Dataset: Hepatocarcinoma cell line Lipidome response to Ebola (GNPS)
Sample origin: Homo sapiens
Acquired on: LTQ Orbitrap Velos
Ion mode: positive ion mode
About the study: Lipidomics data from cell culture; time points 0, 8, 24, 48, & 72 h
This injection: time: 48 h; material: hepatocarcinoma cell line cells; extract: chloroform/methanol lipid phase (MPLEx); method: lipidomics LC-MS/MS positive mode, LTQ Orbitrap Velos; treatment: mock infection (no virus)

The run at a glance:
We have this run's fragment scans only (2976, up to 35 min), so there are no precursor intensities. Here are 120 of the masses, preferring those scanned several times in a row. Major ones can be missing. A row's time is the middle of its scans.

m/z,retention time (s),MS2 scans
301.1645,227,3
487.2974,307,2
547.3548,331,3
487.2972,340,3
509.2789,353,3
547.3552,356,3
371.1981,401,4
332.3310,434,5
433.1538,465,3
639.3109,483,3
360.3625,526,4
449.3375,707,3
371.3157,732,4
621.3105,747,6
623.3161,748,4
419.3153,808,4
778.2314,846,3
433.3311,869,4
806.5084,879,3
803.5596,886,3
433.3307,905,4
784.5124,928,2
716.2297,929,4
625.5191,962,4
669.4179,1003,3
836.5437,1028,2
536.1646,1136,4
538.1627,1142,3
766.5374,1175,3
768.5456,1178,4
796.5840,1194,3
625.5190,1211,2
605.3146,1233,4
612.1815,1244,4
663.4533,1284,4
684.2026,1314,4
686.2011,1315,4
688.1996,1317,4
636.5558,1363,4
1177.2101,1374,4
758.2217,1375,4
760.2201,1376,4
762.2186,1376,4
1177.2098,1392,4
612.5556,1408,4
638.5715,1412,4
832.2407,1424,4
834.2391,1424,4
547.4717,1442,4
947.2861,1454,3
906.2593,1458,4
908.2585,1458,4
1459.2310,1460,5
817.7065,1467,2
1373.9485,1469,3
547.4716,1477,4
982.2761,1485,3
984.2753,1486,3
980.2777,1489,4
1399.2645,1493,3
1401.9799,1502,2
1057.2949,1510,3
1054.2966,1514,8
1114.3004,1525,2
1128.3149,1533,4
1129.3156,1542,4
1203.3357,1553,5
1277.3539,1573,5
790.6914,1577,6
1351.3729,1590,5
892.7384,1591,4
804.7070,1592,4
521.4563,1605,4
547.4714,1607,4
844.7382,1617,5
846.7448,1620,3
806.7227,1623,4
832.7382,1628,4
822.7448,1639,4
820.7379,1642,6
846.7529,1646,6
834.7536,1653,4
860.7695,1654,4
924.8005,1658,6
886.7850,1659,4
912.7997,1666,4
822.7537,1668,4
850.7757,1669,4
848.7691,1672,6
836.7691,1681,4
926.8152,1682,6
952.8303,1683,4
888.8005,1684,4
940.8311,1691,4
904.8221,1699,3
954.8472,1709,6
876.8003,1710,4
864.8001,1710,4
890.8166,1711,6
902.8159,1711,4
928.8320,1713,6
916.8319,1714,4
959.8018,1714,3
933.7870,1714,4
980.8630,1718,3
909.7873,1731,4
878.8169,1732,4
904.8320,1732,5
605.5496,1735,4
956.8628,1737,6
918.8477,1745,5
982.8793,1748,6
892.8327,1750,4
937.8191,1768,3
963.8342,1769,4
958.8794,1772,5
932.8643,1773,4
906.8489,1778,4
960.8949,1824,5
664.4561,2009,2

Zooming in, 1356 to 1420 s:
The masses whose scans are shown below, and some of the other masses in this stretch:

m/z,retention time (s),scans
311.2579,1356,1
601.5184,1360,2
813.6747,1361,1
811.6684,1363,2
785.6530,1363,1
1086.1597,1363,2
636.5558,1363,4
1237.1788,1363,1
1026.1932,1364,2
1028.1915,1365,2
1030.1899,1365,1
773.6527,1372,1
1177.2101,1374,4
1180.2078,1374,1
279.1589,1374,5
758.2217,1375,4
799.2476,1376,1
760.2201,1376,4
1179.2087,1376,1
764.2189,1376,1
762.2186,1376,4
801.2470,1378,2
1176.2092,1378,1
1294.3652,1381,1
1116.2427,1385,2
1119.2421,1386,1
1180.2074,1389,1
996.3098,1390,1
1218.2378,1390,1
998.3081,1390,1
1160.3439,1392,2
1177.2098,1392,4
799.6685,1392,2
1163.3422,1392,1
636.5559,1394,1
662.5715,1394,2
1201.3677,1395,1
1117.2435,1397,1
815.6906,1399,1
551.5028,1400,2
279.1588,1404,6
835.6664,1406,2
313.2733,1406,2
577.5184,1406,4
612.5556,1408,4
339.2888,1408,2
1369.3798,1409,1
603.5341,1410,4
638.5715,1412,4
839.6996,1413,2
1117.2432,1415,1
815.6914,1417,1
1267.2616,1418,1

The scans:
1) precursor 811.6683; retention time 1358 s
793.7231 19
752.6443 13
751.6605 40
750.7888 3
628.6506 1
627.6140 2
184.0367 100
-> Likely formula C47H91N2O6P ([M+H]+, ion C47H92N2O6P+). Likely class: Sphingolipids. A better scan would help confirm this.
Fragment ions:
184.0367 C4H11NO5P+

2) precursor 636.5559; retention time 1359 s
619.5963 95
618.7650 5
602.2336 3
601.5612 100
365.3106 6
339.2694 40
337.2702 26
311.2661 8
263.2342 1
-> The ion is C39H74NO5+. A better scan would help confirm this. Much of the strong signal is not assigned to this ion.

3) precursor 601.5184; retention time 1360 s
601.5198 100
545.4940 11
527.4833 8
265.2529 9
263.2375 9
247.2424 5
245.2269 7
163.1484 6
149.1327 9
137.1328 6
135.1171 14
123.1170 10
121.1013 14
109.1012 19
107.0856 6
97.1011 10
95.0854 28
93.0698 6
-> Tentative composition C39H69O4+.
Fragment ions:
601.5198 C39H69O4+ precursor
545.4940 C36H65O3+ loss of C3H4O
527.4833 C36H63O2+ loss of C3H6O2
265.2529 C18H33O+
263.2375 C18H31O+
247.2424 C18H31+
245.2269 C18H29+
163.1484 C12H19+
149.1327 C11H17+
137.1328 C10H17+
135.1171 C10H15+
123.1170 C9H15+
121.1013 C9H13+
109.1012 C8H13+
107.0856 C8H11+
97.1011 C7H13+
95.0854 C7H11+
93.0698 C7H9+

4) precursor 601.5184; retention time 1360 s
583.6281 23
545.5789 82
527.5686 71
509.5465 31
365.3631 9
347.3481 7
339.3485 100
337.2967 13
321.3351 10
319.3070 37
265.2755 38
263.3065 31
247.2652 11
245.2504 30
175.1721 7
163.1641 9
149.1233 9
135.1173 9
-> Tentative composition C39H69O4+. Much of the strong signal is not assigned to this ion.

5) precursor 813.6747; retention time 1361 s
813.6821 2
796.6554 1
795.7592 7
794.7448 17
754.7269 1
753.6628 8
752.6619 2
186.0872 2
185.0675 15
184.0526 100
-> A weak lead: SM 42:3;O2, C47H91N2O6P, [M+H]+. The selected precursor is its M+2 isotope peak.

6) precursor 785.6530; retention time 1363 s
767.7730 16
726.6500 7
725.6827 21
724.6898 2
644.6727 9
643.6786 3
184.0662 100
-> The ion is C45H90N2O6P+. A better scan would help confirm this.

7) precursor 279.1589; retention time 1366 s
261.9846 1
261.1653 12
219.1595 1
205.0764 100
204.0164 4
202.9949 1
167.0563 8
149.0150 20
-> Tentative composition C16H23O4+. A better scan would help confirm this. Much of the strong signal is not assigned to this ion.

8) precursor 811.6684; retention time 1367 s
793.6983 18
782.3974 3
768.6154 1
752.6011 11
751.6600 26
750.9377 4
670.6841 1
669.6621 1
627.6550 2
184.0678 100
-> Tentative composition C47H92N2O6P+.

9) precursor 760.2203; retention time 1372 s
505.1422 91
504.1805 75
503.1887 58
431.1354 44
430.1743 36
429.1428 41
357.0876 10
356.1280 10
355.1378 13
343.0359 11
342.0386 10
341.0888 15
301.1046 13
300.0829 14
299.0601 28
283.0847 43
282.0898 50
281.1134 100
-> Reads as siloxane background ion. A better scan would help confirm this.

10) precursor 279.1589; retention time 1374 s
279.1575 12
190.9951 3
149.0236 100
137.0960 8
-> Likely formula C16H22O4 ([M+H]+, ion C16H23O4+).
Possible structures for C16H22O4 [M+H]+ (probability):
Dibutyl phthalate, CCCCOC(=O)c1ccccc1C(=O)OCCCC 27%
Diisobutyl phthalate, CC(C)COC(=O)c1ccccc1C(=O)OCC(C)C 7%
Octyl hydrogen phthalate, CCCCCCCCOC(=O)c1ccccc1C(=O)O 5%
something else 61%
Fragment ions:
279.1575 C16H23O4+ precursor
149.0236 C8H5O3+
137.0960 C9H13O+

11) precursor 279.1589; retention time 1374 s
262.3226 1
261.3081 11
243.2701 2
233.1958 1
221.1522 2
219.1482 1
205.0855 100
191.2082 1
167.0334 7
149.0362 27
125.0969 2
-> Tentative composition C16H23O4+.
Fragment ions:
205.0855 C12H13O3+ loss of C4H10O
167.0334 C8H7O4+

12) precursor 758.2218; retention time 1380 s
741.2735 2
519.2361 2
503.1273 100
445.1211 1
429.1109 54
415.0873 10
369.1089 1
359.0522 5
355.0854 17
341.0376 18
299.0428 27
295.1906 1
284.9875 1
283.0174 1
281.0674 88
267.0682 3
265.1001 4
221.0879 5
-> Reads as siloxane background ion. A better scan would help confirm this.

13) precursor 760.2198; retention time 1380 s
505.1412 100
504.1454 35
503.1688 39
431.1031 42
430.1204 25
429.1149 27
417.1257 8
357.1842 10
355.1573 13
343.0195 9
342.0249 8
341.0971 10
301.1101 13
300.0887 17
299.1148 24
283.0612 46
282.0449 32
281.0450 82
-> Reads as siloxane background ion. A better scan would help confirm this.

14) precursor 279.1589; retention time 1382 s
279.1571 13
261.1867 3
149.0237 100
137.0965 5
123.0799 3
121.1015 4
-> Likely formula C16H22O4 ([M+H]+, ion C16H23O4+). Likely class: Benzene and substituted derivatives.
Possible structures for C16H22O4 [M+H]+ (probability):
Dibutyl phthalate, CCCCOC(=O)c1ccccc1C(=O)OCCCC 32%
Octyl hydrogen phthalate, CCCCCCCCOC(=O)c1ccccc1C(=O)O 6%
Diisobutyl phthalate, CC(C)COC(=O)c1ccccc1C(=O)OCC(C)C 5%
something else 57%
Fragment ions:
279.1571 C16H23O4+ precursor
149.0237 C8H5O3+
137.0965 C9H13O+

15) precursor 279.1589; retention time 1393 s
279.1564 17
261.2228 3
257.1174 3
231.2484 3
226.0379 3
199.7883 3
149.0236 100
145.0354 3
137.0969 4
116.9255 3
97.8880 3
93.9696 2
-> Likely formula C16H22O4 ([M+H]+, ion C16H23O4+). A better scan would help confirm this.
Possible structures for C16H22O4 [M+H]+ (probability):
Dibutyl phthalate, CCCCOC(=O)c1ccccc1C(=O)OCCCC 42%
Diisobutyl phthalate, CC(C)COC(=O)c1ccccc1C(=O)OCC(C)C 6%
MEHP, CCCCC(CC)COC(=O)c1ccccc1C(=O)O 5%
Octyl hydrogen phthalate, CCCCCCCCOC(=O)c1ccccc1C(=O)O 4%
something else 43%
Fragment ions:
279.1564 C16H23O4+ precursor
149.0236 C8H5O3+
137.0969 C9H13O+

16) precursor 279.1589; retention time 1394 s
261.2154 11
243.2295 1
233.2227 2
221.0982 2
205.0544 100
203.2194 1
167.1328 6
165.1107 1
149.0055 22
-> The ion is C16H23O4+. A better scan would help confirm this. Much of the strong signal is not assigned to this ion.

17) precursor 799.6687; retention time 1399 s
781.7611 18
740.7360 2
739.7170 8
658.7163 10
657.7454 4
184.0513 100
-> Likely formula C46H91N2O6P ([M+H]+, ion C46H92N2O6P+). A better scan would help confirm this.
Fragment ions:
184.0513 C12H8O2+•

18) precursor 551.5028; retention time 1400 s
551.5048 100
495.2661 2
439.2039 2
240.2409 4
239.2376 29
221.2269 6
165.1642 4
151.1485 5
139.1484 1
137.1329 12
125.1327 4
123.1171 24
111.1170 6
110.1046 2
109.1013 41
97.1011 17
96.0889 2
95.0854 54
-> The ion is C35H67O4+.
Fragment ions:
551.5048 C35H67O4+ precursor
239.2376 C16H31O+
221.2269 C16H29+
165.1642 C12H21+
151.1485 C11H19+
137.1329 C10H17+
125.1327 C9H17+
123.1171 C9H15+
111.1170 C8H15+
109.1013 C8H13+
97.1011 C7H13+
95.0854 C7H11+

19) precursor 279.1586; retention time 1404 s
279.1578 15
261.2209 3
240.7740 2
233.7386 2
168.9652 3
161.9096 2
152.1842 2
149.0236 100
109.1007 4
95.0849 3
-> [M+H]+ of C16H22O4; a weak lead is Dibutyl phthalate, CCCCOC(=O)c1ccccc1C(=O)OCCCC or something close to it.
Fragment ions:
279.1578 C16H23O4+ precursor
149.0236 C8H5O3+
109.1007 C8H13+

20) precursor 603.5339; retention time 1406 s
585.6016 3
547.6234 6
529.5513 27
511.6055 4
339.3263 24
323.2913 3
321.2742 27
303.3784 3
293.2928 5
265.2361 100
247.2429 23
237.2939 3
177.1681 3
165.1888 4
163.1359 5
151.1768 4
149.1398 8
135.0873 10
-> Tentative composition C39H71O4+. Much of the strong signal is not assigned to this ion.

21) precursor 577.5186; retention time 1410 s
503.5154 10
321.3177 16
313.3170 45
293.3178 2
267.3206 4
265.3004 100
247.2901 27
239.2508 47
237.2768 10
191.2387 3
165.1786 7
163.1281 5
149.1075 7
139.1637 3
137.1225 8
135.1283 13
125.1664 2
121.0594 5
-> The ion is C37H69O4+. A better scan would help confirm this. Much of the strong signal is not assigned to this ion.

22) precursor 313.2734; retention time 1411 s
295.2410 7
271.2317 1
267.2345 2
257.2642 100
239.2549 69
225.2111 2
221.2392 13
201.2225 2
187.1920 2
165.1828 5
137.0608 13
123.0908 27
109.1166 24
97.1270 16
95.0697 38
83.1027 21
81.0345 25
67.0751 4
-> Tentative composition C19H37O3+. A better scan would help confirm this. Much of the strong signal is not assigned to this ion.

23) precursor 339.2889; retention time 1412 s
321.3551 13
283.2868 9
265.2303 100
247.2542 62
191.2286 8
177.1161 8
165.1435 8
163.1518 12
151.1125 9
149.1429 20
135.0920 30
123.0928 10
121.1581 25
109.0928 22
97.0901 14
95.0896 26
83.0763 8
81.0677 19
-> Tentative composition C21H39O3+. A better scan would help confirm this. Much of the strong signal is not assigned to this ion.

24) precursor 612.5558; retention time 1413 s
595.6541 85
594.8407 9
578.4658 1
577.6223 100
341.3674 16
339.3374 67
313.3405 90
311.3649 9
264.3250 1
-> The ion is C37H74NO5+. A better scan would help confirm this. Much of the strong signal is not assigned to this ion.

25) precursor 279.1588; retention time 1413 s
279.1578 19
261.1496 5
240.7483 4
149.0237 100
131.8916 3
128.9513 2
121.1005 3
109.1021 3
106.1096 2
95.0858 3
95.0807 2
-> Likely formula C16H22O4 ([M+H]+, ion C16H23O4+). Likely class: Benzene and substituted derivatives.
Fragment ions:
279.1578 C16H23O4+ precursor
261.1496 C16H21O3+ loss of H2O
149.0237 C8H5O3+

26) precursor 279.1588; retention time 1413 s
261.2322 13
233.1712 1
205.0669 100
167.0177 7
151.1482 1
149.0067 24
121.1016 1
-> The ion is C16H23O4+. A better scan would help confirm this. Much of the strong signal is not assigned to this ion.

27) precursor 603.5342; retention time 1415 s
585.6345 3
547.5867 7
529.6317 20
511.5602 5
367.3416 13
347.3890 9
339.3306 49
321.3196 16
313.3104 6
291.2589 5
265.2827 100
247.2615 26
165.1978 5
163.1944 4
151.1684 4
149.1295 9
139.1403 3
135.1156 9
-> Tentative composition C39H71O4+. Much of the strong signal is not assigned to this ion.

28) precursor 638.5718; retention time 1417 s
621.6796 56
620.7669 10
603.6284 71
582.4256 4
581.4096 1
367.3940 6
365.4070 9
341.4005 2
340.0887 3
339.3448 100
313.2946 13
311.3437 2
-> The ion is C39H76NO5+. A better scan would help confirm this. Much of the strong signal is not assigned to this ion.

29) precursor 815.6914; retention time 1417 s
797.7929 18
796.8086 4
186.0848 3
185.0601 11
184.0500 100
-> A weak lead: SM 42:2;O2, C47H93N2O6P, [M+H]+. The selected precursor is its M+2 isotope peak.

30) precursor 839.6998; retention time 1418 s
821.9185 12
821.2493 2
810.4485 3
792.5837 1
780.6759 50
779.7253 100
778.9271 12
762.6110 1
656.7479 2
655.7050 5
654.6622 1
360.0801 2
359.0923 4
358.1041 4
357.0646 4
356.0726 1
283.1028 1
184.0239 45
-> Tentative composition C49H96N2O6P+. A better scan would help confirm this.

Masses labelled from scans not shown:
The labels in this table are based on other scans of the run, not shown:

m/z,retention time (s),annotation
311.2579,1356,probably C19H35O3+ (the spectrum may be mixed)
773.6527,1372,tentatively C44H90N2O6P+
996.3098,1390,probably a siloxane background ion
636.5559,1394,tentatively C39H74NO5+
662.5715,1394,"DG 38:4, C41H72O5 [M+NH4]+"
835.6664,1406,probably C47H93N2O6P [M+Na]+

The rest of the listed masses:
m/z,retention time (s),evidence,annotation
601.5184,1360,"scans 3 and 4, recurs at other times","tentatively C39H69O4+ (perhaps background, or a peak's tail)"
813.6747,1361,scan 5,perhaps an isotope peak of C47H92N2O6P+
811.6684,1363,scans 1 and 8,probably C47H91N2O6P [M+H]+
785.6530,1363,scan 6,probably C45H90N2O6P+
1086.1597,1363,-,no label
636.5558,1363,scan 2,probably C39H74NO5+ (the spectrum may be mixed)
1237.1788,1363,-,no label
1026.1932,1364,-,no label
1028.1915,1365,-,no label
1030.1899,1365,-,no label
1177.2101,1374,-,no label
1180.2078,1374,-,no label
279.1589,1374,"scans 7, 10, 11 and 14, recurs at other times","probably C16H22O4 [M+H]+ (perhaps background, or a peak's tail)"
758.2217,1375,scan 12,probably a siloxane background ion
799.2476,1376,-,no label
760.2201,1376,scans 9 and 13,probably a siloxane background ion
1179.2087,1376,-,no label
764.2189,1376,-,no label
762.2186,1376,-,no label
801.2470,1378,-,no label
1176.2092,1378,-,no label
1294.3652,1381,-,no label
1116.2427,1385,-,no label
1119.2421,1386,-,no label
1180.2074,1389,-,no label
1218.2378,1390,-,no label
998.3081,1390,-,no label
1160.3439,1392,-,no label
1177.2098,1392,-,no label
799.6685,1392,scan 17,probably C46H91N2O6P [M+H]+
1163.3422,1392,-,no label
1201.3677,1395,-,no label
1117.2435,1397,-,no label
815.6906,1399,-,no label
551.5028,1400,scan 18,C35H67O4+
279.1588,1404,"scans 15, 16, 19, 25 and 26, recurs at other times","tentatively Dibutyl phthalate or an isomer, C16H22O4 [M+H]+, usually a lab contaminant (perhaps background, or a peak's tail)"
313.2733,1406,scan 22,tentatively C19H37O3+ (the spectrum may be mixed)
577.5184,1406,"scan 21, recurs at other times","probably C37H69O4+ (the spectrum may be mixed) (perhaps background, or a peak's tail)"
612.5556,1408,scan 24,probably C37H74NO5+ (the spectrum may be mixed)
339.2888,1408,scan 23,tentatively C21H39O3+ (the spectrum may be mixed)
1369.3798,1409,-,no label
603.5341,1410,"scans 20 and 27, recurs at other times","tentatively C39H71O4+ (the spectrum may be mixed) (perhaps background, or a peak's tail)"
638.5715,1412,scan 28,probably C39H76NO5+ (the spectrum may be mixed)
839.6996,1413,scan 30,tentatively C49H96N2O6P+
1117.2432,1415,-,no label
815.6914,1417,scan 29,perhaps an isotope peak of C47H94N2O6P+
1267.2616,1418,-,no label